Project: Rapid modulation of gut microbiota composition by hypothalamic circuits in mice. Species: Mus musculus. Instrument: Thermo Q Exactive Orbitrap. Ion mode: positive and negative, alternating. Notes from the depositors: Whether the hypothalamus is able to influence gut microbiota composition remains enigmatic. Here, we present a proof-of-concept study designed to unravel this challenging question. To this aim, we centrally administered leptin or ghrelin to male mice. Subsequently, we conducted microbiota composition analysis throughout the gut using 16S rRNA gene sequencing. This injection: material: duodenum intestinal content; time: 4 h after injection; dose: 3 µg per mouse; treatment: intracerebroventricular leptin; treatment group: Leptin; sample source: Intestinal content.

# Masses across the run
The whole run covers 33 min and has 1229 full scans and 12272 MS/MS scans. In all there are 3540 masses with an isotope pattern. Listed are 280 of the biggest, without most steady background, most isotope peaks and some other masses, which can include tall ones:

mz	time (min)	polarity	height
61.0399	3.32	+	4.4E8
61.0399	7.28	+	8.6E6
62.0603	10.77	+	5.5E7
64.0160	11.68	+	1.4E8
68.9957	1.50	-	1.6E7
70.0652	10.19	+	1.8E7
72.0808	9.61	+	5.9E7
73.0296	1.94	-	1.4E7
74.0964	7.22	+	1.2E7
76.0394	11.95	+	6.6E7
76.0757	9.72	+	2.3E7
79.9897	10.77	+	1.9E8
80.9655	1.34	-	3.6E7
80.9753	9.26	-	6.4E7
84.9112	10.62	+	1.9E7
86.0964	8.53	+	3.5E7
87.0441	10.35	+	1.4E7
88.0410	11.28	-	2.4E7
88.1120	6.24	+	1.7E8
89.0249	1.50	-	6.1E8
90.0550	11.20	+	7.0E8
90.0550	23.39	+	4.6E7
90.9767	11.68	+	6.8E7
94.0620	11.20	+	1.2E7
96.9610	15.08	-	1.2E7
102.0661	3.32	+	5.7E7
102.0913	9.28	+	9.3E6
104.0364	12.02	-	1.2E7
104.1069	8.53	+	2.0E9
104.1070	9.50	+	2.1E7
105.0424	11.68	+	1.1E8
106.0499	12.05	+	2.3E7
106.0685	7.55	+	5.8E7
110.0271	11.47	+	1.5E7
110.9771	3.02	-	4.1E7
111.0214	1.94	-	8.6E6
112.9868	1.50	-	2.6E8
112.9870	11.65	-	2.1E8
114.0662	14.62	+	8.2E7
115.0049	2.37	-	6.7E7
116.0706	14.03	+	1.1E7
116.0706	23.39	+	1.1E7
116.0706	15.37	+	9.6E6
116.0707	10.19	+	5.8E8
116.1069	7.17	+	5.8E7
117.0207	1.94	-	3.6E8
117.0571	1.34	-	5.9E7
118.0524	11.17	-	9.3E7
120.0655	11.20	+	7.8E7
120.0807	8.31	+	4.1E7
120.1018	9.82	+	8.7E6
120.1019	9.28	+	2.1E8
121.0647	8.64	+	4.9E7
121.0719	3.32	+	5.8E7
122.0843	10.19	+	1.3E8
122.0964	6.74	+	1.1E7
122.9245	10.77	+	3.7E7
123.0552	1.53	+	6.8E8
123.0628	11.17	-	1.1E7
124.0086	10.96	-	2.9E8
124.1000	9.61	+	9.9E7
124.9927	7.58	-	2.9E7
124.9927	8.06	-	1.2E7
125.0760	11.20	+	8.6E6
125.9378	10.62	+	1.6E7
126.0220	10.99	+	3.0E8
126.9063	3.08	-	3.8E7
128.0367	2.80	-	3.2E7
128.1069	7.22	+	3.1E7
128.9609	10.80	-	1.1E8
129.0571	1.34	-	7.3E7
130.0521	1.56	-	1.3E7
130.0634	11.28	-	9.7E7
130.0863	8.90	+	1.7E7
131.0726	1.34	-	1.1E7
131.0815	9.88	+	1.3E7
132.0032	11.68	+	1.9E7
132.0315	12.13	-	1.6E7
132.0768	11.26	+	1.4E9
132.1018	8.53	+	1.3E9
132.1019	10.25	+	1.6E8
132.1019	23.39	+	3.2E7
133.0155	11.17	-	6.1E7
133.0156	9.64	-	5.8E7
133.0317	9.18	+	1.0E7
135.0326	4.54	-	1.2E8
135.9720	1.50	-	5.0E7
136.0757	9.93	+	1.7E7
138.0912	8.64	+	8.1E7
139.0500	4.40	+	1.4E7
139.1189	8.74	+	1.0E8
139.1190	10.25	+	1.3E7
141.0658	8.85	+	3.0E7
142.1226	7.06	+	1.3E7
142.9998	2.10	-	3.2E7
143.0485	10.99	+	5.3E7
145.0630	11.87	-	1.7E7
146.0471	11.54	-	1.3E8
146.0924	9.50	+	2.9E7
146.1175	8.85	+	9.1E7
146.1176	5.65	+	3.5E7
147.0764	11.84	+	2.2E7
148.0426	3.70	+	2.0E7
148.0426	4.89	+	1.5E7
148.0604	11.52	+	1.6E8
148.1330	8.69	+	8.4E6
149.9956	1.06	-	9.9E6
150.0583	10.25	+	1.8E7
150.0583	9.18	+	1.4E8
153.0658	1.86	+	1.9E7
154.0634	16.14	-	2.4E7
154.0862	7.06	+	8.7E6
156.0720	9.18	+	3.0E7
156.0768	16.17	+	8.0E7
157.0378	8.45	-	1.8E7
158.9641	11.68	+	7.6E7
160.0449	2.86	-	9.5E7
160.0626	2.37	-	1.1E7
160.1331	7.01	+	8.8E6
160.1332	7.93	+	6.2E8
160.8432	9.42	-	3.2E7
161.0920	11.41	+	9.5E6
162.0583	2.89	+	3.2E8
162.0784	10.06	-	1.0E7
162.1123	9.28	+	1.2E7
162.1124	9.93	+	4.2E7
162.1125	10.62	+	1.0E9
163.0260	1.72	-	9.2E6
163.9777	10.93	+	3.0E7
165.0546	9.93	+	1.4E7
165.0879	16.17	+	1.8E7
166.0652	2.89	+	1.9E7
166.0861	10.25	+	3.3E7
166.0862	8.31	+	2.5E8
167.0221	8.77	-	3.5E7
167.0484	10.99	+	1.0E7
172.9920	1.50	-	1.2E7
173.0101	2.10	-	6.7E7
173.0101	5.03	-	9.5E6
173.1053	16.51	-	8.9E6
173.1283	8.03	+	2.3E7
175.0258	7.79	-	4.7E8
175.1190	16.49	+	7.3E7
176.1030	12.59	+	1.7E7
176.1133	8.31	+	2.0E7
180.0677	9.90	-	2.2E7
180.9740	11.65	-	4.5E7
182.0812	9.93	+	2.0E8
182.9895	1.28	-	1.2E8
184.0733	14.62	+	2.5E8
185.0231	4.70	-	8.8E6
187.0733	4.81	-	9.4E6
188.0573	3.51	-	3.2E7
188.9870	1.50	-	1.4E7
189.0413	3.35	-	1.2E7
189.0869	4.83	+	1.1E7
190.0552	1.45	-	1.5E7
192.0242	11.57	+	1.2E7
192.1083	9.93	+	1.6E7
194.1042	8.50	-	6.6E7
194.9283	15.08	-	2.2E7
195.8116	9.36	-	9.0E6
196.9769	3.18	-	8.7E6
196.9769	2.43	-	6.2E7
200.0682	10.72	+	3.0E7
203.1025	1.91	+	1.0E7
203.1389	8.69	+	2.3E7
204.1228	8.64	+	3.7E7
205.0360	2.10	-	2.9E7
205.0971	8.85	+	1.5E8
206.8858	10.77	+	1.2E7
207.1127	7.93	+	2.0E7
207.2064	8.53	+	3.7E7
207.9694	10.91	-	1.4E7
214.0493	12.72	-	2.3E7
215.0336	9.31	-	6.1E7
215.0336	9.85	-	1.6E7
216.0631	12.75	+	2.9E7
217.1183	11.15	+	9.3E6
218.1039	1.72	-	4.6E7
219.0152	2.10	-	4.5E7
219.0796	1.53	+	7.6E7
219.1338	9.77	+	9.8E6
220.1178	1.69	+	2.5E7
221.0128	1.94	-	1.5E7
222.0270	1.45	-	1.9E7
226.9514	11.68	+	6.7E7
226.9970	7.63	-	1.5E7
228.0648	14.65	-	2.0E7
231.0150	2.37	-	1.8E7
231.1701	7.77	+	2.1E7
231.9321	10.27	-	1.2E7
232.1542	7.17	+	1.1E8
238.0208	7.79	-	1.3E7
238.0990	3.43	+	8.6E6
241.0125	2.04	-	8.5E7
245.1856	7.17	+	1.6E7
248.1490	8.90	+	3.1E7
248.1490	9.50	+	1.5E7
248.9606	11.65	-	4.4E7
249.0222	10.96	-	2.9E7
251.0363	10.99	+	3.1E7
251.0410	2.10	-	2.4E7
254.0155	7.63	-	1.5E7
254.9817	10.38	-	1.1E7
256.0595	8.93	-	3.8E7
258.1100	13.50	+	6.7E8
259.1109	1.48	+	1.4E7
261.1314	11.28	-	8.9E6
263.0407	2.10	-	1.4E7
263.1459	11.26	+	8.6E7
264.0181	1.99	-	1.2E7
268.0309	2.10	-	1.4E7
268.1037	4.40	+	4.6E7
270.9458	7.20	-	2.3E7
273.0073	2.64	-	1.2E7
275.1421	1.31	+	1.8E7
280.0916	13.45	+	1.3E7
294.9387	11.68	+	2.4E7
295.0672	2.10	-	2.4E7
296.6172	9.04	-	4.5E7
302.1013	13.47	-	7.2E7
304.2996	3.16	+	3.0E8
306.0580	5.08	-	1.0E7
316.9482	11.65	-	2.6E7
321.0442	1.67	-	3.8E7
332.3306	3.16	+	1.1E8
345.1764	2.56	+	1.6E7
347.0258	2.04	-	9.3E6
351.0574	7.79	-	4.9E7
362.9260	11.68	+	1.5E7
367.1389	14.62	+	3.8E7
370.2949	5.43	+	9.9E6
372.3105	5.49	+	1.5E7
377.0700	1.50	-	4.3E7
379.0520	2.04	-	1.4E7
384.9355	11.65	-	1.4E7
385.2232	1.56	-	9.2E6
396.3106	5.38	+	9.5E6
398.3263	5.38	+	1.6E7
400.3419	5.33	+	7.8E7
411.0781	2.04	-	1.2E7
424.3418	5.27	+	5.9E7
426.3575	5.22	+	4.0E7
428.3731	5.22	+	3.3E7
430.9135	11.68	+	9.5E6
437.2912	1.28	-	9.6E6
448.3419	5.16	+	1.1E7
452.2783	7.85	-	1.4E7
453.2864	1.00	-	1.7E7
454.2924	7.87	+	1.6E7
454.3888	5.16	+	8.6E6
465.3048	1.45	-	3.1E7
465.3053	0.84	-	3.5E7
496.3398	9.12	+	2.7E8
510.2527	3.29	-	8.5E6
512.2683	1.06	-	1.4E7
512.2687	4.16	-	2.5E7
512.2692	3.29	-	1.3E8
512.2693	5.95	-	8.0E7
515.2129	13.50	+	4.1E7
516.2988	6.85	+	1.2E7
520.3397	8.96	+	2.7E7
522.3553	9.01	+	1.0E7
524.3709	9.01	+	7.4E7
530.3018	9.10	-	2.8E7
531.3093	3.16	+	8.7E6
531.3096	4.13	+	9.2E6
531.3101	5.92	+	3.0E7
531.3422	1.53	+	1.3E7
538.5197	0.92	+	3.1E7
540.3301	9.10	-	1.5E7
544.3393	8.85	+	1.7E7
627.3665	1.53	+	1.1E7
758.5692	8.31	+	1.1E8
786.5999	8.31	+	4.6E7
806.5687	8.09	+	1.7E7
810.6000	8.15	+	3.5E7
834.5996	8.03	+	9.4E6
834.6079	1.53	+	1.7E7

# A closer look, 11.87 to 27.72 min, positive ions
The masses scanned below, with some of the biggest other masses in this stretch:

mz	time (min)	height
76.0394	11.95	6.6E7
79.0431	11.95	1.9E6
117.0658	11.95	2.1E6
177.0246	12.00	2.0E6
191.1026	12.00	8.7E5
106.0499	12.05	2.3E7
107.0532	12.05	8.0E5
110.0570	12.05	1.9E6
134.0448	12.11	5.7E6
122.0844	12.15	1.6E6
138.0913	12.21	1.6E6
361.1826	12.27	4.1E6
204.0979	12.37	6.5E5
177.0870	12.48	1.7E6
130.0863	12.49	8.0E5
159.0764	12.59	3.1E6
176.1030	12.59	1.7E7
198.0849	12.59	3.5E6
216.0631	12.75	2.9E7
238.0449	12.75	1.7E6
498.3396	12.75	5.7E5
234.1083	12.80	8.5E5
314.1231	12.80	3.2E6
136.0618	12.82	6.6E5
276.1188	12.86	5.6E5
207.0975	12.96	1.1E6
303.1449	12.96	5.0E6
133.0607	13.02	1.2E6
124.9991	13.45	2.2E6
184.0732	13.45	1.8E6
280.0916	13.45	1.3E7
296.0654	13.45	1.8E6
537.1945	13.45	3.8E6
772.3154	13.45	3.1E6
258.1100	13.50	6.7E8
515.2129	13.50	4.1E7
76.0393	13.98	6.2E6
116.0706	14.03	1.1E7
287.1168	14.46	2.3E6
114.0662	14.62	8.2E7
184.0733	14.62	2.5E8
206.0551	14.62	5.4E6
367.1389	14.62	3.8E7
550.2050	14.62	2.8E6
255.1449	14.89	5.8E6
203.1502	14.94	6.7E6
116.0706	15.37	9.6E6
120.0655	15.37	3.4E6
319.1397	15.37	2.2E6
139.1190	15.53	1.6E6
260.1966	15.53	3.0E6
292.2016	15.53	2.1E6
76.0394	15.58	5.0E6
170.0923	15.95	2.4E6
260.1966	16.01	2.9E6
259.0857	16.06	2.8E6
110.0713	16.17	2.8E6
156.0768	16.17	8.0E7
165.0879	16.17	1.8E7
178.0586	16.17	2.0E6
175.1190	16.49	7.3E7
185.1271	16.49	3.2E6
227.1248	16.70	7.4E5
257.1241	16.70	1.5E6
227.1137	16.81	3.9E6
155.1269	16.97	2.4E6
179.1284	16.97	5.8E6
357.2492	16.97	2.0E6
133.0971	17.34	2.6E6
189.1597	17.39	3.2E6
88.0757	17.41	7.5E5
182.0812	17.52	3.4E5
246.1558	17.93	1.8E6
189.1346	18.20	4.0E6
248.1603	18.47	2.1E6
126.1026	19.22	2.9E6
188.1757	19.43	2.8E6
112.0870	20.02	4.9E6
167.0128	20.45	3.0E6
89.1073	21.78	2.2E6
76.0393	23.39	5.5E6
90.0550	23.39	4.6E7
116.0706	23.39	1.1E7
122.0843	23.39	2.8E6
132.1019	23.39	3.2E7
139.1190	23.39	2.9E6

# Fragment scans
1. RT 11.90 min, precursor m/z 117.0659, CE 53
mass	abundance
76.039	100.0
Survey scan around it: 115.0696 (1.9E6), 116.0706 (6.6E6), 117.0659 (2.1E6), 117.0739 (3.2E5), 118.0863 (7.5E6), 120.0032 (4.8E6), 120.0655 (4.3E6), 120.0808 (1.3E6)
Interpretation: The ion is C4H9N2O2+.
Peak assignments:
  76.039: C2H6NO2+ loss of C2H3N

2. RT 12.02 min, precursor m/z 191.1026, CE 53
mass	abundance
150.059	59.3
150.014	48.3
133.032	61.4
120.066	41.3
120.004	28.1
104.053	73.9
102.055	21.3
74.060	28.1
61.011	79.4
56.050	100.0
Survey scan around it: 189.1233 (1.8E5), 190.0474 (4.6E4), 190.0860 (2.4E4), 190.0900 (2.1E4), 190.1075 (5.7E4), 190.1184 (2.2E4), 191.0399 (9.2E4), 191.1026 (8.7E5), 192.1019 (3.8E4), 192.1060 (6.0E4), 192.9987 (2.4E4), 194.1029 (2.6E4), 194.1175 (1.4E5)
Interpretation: Ion C7H15N2O4+, likely [M+H]+ of C7H14N2O4; structure open. Some main peaks are unassigned, so the spectrum may be mixed.

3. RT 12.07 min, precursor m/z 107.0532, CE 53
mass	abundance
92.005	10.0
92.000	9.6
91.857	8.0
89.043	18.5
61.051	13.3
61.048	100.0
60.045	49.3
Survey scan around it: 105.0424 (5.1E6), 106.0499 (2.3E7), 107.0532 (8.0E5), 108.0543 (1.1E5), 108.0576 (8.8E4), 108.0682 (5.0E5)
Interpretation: The ion is C3H8NO3+. The selected precursor is its M+1 isotope peak.

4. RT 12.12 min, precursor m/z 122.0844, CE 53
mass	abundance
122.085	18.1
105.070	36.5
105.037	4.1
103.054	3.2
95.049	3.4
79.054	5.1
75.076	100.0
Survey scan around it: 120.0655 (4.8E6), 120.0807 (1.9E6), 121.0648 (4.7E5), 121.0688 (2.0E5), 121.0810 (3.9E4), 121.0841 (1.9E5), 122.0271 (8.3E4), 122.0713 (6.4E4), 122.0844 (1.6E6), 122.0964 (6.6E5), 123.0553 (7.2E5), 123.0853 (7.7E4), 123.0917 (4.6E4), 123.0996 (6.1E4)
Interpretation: Fragments with one fitting formula: 79.054 C6H7+.

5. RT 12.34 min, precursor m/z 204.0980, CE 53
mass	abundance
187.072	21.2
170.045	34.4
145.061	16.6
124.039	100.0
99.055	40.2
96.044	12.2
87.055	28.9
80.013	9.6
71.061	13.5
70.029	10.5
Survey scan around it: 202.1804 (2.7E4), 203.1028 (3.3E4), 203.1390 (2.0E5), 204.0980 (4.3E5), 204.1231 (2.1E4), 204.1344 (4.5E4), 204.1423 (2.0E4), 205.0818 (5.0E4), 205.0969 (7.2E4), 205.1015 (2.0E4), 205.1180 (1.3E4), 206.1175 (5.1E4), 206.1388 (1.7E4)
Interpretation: Tentatively Asn-Ala, CC(NC(=O)C(N)CC(N)=O)C(=O)O or a related isomer (C7H13N3O4, [M+H]+).
Peak assignments:
  187.072: C7H11N2O4+ loss of NH3
  145.061: C5H9N2O3+ loss of C2H5NO
  124.039: C6H6NO2+
  99.055: C4H7N2O+ loss of C3H7NO3
  96.044: C5H6NO+ loss of C2H8N2O3
  87.055: C3H7N2O+ loss of C4H7NO3
  80.013: C4H2NO+
  71.061: C3H7N2+ loss of C4H7NO4
  70.029: C3H4NO+ loss of C4H10N2O3

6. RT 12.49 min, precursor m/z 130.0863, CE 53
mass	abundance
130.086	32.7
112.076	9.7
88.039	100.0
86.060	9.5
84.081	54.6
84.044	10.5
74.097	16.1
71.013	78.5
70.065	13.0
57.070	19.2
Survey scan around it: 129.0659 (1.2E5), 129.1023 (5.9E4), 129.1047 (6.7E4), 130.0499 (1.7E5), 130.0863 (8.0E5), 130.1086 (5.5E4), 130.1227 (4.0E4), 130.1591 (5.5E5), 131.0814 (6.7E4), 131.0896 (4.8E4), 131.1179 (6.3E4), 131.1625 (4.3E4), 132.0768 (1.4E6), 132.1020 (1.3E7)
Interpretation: Ion C6H12NO2+, likely [M+H]+ of C6H11NO2; structure open. The spectrum may be mixed.
Peak assignments:
  130.086: C6H12NO2+ (precursor)
  112.076: C6H10NO+ loss of H2O
  88.039: C3H6NO2+ loss of C3H6
  86.060: C4H8NO+ loss of C2H4O
  84.081: C5H10N+ loss of CH2O2
  84.044: C4H6NO+ loss of C2H6O
  74.097: C4H12N+ loss of C2O2
  71.013: C3H3O2+ loss of C3H9N
  70.065: C4H8N+ loss of C2H4O2
  57.070: C4H9+ loss of C2H3NO2

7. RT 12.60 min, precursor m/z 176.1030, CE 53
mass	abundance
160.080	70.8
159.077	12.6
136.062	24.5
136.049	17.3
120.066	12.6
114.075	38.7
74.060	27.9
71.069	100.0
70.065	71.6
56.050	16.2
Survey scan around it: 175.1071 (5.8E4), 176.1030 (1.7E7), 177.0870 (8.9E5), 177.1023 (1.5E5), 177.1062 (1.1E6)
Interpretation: The ion is C6H14N3O3+. Some main peaks are unassigned, so the spectrum may be mixed.

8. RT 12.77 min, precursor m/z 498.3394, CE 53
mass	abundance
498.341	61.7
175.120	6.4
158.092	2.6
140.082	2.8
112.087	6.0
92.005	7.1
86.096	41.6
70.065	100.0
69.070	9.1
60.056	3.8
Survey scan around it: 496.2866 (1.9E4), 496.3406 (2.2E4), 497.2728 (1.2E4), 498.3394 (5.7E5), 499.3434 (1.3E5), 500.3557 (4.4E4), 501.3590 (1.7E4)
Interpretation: Ion formula probably C23H44N7O5+.
Peak assignments:
  498.341: C23H44N7O5+ (precursor)
  175.120: C6H15N4O2+
  112.087: C5H10N3+
  86.096: C5H12N+
  70.065: C4H8N+
  69.070: C5H9+

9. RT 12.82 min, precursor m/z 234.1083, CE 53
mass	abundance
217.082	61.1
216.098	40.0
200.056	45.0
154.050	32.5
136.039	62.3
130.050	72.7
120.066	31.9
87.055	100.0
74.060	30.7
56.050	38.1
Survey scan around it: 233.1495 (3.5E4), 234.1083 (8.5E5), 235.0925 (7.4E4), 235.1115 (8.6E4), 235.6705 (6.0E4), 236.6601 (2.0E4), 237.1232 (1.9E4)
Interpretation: Tentatively Asn-Thr, CC(O)C(NC(=O)C(N)CC(N)=O)C(=O)O or a related isomer (C8H15N3O5, [M+H]+).
Peak assignments:
  217.082: C8H13N2O5+ loss of NH3
  216.098: C8H14N3O4+ loss of H2O
  154.050: C7H8NO3+
  136.039: C7H6NO2+
  130.050: C5H8NO3+ loss of C3H8N2O2
  120.066: C4H10NO3+ loss of C4H6N2O2
  87.055: C3H7N2O+ loss of C5H9NO4
  74.060: C3H8NO+ loss of C5H8N2O4
  56.050: C3H6N+ loss of C5H10N2O5

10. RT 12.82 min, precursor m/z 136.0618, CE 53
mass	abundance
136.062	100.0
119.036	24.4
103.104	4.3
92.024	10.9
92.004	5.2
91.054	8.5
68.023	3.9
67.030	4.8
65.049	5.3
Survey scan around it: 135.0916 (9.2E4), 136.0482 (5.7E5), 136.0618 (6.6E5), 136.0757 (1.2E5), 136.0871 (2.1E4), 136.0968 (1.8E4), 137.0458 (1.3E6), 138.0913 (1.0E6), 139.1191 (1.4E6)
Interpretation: The ion is C5H6N5+. A better scan would help confirm this. The spectrum may be mixed.
Peak assignments:
  136.062: C5H6N5+ (precursor)
  119.036: C5H3N4+ loss of NH3
  92.024: C4H2N3+ loss of CH4N2
  67.030: C3H3N2+ loss of C2H3N3

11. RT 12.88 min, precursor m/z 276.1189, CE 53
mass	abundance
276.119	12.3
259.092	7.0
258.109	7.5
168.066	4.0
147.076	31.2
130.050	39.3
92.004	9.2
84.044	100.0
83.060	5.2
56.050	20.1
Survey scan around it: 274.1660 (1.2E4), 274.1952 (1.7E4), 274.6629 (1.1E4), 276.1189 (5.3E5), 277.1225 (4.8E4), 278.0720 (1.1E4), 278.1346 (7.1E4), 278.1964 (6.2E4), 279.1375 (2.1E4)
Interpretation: Tentatively gamma-Glutamylglutamine, NC(=O)CCC(NC(=O)CCC(N)C(=O)O)C(=O)O (C10H17N3O6, [M+H]+).
Ranked candidates for C10H17N3O6 [M+H]+:
  70% gamma-Glutamylglutamine, NC(=O)CCC(NC(=O)CCC(N)C(=O)O)C(=O)O
  4% Gln-Glu, NC(=O)CCC(N)C(=O)NC(CCC(=O)O)C(=O)O
  26% not listed
Peak assignments:
  276.119: C10H18N3O6+ (precursor)
  259.092: C10H15N2O6+ loss of NH3
  258.109: C10H16N3O5+ loss of H2O
  168.066: C8H10NO3+ loss of C2H8N2O3
  147.076: C5H11N2O3+ loss of C5H7NO3
  130.050: C5H8NO3+ loss of C5H10N2O3
  84.044: C4H6NO+ loss of C6H12N2O5
  83.060: C4H7N2+ loss of C6H11NO6
  56.050: C3H6N+

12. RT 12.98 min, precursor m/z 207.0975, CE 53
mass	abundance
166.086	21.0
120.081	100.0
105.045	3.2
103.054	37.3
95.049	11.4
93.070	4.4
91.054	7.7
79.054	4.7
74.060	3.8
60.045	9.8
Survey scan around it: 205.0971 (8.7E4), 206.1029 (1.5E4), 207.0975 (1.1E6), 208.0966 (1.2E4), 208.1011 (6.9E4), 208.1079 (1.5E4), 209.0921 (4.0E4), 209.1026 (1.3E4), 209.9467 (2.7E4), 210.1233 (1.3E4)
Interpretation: Ion formula probably C7H15N2O5+. Some main peaks are unassigned, so the spectrum may be mixed.

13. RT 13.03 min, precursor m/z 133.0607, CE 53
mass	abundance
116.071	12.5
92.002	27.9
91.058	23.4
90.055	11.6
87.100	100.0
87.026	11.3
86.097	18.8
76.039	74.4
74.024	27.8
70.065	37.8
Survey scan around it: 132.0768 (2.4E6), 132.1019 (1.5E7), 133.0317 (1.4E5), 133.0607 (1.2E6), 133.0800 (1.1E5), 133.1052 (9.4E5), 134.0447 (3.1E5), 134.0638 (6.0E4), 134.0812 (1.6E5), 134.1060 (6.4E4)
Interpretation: Ion C4H9N2O3+, likely [M+H]+ of C4H8N2O3; structure open. Some main peaks are unassigned, so the spectrum may be mixed. The spectrum may be mixed.

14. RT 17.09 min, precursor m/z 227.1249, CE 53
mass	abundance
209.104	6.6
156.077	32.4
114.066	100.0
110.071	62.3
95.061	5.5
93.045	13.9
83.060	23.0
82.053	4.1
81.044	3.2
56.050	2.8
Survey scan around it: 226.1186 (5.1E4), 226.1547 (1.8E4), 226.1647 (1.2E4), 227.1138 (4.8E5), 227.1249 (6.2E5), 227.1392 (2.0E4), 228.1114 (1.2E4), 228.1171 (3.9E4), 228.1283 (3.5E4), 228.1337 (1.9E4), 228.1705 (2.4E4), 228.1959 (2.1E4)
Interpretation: The ion is C8H15N6O2+.
Peak assignments:
  156.077: C6H10N3O2+ loss of C2H5N3
  114.066: C4H8N3O+ loss of C4H7N3O
  110.071: C5H8N3+ loss of C3H7N3O2
  95.061: C5H7N2+ loss of C3H8N4O2
  93.045: C5H5N2+ loss of C3H10N4O2
  83.060: C4H7N2+ loss of C4H8N4O2

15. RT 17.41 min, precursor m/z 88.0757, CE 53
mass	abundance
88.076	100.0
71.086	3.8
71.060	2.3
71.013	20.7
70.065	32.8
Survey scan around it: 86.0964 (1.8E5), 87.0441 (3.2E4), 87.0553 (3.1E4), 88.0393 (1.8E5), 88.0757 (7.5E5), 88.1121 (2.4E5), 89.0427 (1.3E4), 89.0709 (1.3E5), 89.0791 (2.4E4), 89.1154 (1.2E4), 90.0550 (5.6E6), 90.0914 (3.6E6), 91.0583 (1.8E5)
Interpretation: Ion C4H10NO+, likely [M+H]+ of C4H9NO; structure open. A better scan would help confirm this.
Ranked candidates for C4H9NO [M+H]+:
  24% 2-(1-Aziridinyl)ethanol, OCCN1CC1
  6% 2-aminobut-3-en-2-ol, C=CC(C)(N)O
  4% 3-aminobut-3-en-2-ol, C=C(N)C(C)O
  66% not listed
Peak assignments:
  88.076: C4H10NO+ (precursor)
  70.065: C4H8N+ loss of H2O

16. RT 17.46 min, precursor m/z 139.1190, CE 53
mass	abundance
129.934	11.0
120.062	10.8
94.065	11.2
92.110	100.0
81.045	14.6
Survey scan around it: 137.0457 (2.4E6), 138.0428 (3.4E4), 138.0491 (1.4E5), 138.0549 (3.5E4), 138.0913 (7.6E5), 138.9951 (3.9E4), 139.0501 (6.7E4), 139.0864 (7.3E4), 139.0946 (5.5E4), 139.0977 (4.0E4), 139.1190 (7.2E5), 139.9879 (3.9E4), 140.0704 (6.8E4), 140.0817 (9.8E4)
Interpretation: Not annotated.

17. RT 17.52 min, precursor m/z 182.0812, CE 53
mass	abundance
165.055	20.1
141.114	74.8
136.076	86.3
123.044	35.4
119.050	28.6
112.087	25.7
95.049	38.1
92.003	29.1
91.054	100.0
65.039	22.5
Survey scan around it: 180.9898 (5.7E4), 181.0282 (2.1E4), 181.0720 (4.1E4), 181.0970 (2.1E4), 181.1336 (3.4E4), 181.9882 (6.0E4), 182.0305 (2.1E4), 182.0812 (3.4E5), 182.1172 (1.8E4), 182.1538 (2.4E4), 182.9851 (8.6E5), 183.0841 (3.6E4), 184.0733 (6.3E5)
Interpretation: Tentatively Tyrosine, NC(Cc1ccc(O)cc1)C(=O)O or a related isomer (C9H11NO3, [M+H]+). A better scan would help confirm this.
Ranked candidates for C9H11NO3 [M+H]+:
  23% Tyrosine, NC(Cc1ccc(O)cc1)C(=O)O
  7% 3-Hydroxyphenylalanine, NC(Cc1cccc(O)c1)C(=O)O
  4% o-Tyrosine, NC(Cc1ccccc1O)C(=O)O
  66% not listed
Peak assignments:
  165.055: C9H9O3+ loss of NH3
  136.076: C8H10NO+ loss of CH2O2
  123.044: C7H7O2+ loss of C2H5NO
  119.050: C8H7O+ loss of CH5NO2
  95.049: C6H7O+ loss of C3H5NO2
  91.054: C7H7+ loss of C2H5NO3
  65.039: C5H5+ loss of C4H7NO3

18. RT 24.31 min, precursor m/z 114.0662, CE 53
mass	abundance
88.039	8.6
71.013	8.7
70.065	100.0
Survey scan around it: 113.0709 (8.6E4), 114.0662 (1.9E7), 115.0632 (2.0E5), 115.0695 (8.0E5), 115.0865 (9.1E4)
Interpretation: Ion C4H8N3O+, likely [M+H]+ of C4H7N3O; structure open.

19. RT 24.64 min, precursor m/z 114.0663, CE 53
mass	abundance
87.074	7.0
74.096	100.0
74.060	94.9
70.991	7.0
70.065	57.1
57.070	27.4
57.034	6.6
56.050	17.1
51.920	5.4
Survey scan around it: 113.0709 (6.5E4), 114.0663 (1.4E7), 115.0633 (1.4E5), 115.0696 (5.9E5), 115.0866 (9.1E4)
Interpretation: The ion is C4H8N3O+. A better scan would help confirm this.

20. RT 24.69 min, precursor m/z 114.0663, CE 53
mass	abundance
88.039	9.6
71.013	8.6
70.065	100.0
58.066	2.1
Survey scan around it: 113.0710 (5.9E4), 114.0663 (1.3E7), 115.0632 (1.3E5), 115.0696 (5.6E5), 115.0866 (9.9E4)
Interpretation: Ion C4H8N3O+, likely [M+H]+ of C4H7N3O; structure open.

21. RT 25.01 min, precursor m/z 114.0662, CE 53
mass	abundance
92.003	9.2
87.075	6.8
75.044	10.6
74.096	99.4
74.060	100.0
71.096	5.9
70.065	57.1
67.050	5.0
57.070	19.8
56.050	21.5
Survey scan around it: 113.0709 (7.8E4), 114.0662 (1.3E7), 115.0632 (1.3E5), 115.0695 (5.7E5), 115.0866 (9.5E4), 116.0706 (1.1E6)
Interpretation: The ion is C4H8N3O+. A better scan would help confirm this.

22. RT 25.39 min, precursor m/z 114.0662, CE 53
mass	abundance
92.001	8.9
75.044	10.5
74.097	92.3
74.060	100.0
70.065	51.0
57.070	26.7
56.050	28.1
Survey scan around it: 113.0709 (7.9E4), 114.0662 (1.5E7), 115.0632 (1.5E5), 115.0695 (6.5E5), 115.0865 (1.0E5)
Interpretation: The ion is C4H8N3O+. A better scan would help confirm this.

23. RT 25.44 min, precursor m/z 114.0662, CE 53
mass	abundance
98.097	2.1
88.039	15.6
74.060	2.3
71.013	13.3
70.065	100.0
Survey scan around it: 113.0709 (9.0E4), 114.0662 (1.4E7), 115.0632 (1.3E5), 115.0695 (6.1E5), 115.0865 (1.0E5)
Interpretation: Ion C4H8N3O+, likely [M+H]+ of C4H7N3O; structure open.

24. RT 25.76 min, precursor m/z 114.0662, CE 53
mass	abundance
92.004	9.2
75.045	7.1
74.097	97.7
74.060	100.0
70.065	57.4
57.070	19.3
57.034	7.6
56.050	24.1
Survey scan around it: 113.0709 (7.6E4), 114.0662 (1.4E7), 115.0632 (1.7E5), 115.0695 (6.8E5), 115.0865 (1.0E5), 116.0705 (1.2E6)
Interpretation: The ion is C4H8N3O+. A better scan would help confirm this.

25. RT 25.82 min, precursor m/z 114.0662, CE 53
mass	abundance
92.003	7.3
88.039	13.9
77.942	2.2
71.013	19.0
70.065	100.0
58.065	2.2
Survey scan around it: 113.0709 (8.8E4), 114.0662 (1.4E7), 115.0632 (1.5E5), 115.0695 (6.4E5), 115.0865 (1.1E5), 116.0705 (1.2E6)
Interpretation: Ion C4H8N3O+, likely [M+H]+ of C4H7N3O; structure open.

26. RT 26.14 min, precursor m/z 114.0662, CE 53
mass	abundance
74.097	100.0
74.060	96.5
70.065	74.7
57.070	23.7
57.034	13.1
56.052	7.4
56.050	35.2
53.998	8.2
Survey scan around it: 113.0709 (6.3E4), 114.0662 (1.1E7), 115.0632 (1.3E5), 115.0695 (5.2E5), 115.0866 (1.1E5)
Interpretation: The ion is C4H8N3O+. A better scan would help confirm this.

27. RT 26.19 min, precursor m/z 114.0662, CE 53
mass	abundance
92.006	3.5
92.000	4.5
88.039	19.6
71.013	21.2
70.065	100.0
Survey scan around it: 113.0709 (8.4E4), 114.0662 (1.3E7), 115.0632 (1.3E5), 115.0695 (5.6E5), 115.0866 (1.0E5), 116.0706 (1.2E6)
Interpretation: Ion C4H8N3O+, likely [M+H]+ of C4H7N3O; structure open.

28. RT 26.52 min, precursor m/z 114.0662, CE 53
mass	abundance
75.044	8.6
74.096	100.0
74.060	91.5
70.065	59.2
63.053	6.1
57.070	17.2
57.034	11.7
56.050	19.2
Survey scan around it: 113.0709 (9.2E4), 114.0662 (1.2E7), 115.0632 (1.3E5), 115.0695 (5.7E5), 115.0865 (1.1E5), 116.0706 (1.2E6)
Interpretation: The ion is C4H8N3O+. A better scan would help confirm this.

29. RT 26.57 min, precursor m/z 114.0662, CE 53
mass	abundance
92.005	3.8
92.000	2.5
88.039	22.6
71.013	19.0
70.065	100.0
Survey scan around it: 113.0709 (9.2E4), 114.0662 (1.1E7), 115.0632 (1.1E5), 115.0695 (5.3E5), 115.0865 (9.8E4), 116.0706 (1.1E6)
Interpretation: Ion C4H8N3O+, likely [M+H]+ of C4H7N3O; structure open.

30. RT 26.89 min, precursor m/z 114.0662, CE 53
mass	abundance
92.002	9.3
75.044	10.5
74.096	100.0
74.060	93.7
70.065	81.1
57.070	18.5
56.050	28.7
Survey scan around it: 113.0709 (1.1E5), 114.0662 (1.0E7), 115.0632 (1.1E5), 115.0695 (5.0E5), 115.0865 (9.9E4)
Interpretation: The ion is C4H8N3O+. A better scan would help confirm this.

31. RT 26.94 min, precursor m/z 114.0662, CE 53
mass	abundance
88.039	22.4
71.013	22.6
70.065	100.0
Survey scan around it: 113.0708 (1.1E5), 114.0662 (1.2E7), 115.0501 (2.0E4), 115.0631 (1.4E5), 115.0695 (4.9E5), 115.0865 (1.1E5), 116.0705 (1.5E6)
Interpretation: Ion C4H8N3O+, likely [M+H]+ of C4H7N3O; structure open.

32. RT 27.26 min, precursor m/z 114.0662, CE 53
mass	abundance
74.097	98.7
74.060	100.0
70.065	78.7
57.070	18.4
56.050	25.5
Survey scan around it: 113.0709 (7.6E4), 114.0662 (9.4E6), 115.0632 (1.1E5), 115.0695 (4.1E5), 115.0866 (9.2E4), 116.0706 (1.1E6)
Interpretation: The ion is C4H8N3O+. A better scan would help confirm this.

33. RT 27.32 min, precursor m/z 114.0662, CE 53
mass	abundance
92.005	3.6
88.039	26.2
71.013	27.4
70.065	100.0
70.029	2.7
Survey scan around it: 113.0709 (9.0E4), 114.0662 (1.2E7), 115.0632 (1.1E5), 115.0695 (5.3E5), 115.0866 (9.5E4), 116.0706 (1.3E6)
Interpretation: Ion C4H8N3O+, likely [M+H]+ of C4H7N3O; structure open.

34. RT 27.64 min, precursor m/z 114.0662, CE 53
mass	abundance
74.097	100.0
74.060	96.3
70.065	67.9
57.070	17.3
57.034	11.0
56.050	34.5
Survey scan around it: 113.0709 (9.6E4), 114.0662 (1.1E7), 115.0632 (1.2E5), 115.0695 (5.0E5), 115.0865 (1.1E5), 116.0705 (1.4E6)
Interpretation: The ion is C4H8N3O+. A better scan would help confirm this.

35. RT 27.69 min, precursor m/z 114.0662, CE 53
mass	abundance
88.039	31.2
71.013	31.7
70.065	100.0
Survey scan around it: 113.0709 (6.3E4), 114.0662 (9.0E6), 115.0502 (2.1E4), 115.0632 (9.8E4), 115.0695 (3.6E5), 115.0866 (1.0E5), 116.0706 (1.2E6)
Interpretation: Ion C4H8N3O+, likely [M+H]+ of C4H7N3O; structure open.

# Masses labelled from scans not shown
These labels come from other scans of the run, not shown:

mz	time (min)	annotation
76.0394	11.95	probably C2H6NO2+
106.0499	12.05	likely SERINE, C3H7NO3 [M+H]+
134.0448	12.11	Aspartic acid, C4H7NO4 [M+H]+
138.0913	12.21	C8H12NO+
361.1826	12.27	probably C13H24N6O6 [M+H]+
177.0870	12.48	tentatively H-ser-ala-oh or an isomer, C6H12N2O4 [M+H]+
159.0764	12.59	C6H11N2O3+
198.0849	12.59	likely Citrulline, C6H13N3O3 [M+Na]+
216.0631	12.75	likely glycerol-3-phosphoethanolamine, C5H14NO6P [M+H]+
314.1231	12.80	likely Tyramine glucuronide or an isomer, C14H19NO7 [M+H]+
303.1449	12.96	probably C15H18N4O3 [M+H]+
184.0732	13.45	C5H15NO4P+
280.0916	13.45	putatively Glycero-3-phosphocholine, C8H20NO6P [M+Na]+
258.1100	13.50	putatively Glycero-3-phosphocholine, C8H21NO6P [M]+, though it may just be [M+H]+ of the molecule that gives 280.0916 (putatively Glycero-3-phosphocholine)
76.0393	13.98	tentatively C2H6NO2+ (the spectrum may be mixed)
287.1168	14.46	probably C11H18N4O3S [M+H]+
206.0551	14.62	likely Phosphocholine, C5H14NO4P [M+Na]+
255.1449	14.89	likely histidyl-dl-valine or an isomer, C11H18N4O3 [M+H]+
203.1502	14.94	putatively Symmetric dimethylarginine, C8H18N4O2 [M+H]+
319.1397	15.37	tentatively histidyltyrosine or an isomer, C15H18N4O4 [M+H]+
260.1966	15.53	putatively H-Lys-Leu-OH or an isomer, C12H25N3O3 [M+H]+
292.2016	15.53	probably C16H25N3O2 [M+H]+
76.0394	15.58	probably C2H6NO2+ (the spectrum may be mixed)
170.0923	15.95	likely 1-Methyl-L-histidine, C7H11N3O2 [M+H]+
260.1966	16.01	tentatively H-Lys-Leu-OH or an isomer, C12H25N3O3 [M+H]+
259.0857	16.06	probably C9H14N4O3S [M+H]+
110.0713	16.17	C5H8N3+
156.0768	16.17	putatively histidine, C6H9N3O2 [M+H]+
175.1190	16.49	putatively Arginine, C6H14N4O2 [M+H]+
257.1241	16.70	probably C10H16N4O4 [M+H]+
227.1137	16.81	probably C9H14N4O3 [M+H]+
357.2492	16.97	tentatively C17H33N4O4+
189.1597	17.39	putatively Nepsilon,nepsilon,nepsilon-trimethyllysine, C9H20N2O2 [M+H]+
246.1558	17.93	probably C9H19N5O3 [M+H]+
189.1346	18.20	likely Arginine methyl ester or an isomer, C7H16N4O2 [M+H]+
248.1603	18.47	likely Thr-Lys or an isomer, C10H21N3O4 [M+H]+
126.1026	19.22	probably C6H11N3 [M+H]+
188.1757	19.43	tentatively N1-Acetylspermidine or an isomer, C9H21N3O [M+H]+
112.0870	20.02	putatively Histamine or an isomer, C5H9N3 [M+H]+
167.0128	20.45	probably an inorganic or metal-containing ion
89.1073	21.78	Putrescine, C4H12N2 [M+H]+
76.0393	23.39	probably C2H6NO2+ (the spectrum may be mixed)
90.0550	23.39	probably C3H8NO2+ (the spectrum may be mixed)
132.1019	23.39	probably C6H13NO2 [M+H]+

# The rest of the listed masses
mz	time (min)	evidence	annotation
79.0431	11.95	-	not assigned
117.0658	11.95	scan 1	C4H9N2O2+
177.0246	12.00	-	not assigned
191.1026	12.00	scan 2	probably C7H14N2O4 [M+H]+ (the spectrum may be mixed)
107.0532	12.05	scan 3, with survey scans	probably an isotope peak of 106.0499
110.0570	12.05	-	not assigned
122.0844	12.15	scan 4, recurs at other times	not assigned (perhaps background, or a peak's tail)
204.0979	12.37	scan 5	tentatively Asn-Ala or an isomer, C7H13N3O4 [M+H]+
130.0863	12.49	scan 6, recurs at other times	probably C6H11NO2 [M+H]+ (the spectrum may be mixed) (perhaps background, or a peak's tail)
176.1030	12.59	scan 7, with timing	probably [M+H]+ of the molecule that gives 198.0849 (likely Citrulline)
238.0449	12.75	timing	probably [M+Na]+ of the molecule that gives 216.0631 (likely glycerol-3-phosphoethanolamine)
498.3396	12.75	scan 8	tentatively C23H44N7O5+
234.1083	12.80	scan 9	tentatively Asn-Thr or an isomer, C8H15N3O5 [M+H]+
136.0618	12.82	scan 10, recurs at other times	probably C5H6N5+ (the spectrum may be mixed) (perhaps background, or a peak's tail)
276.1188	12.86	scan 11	tentatively gamma-Glutamylglutamine, C10H17N3O6 [M+H]+
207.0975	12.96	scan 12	tentatively C7H15N2O5+ (the spectrum may be mixed)
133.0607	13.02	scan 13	probably C4H8N2O3 [M+H]+ (the spectrum may be mixed)
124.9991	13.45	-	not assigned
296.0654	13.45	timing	probably [M+K]+ of the molecule that gives 280.0916 (putatively Glycero-3-phosphocholine)
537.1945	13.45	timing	probably [2M+Na]+ of the molecule that gives 280.0916 (putatively Glycero-3-phosphocholine)
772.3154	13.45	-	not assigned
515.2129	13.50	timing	probably [2M+H]+ of the molecule that gives 280.0916 (putatively Glycero-3-phosphocholine)
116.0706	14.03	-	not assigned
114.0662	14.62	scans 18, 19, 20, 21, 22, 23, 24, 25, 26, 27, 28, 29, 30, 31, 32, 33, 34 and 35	probably C4H7N3O [M+H]+
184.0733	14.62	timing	probably [M+H]+ of the molecule that gives 206.0551 (likely Phosphocholine)
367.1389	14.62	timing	probably [2M+H]+ of the molecule that gives 206.0551 (likely Phosphocholine)
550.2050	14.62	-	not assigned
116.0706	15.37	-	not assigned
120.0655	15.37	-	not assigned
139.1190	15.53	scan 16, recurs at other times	not assigned (perhaps background, or a peak's tail)
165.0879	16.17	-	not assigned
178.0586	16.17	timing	probably [M+Na]+ of the molecule that gives 156.0768 (putatively histidine)
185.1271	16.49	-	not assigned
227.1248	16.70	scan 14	C8H15N6O2+
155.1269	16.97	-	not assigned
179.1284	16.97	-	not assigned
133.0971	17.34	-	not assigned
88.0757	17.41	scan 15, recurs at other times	probably C4H9NO [M+H]+ (perhaps background, or a peak's tail)
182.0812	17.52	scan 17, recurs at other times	tentatively Tyrosine or an isomer, C9H11NO3 [M+H]+ (perhaps background, or a peak's tail)
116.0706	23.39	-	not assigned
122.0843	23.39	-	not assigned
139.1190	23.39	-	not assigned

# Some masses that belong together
- At 12.59 min, 2 masses probably come from one molecule, likely Citrulline (C6H13N3O3): 198.0849 [M+Na]+ and 176.1030 [M+H]+.
- At 12.75 min, 2 masses probably come from one molecule, likely glycerol-3-phosphoethanolamine (C5H14NO6P): 216.0631 [M+H]+ and 238.0449 [M+Na]+.
- At 13.45 min, 4 masses probably come from one molecule, putatively Glycero-3-phosphocholine (C8H20NO6P): 280.0916 [M+Na]+, 296.0654 [M+K]+, 515.2129 [2M+H]+ and 537.1945 [2M+Na]+.
- At 14.62 min, 3 masses probably come from one molecule, likely Phosphocholine (C5H14NO4P): 206.0551 [M+Na]+, 184.0733 [M+H]+ and 367.1389 [2M+H]+.
- At 16.17 min, 2 masses probably come from one molecule, putatively histidine (C6H9N3O2): 156.0768 [M+H]+ and 178.0586 [M+Na]+.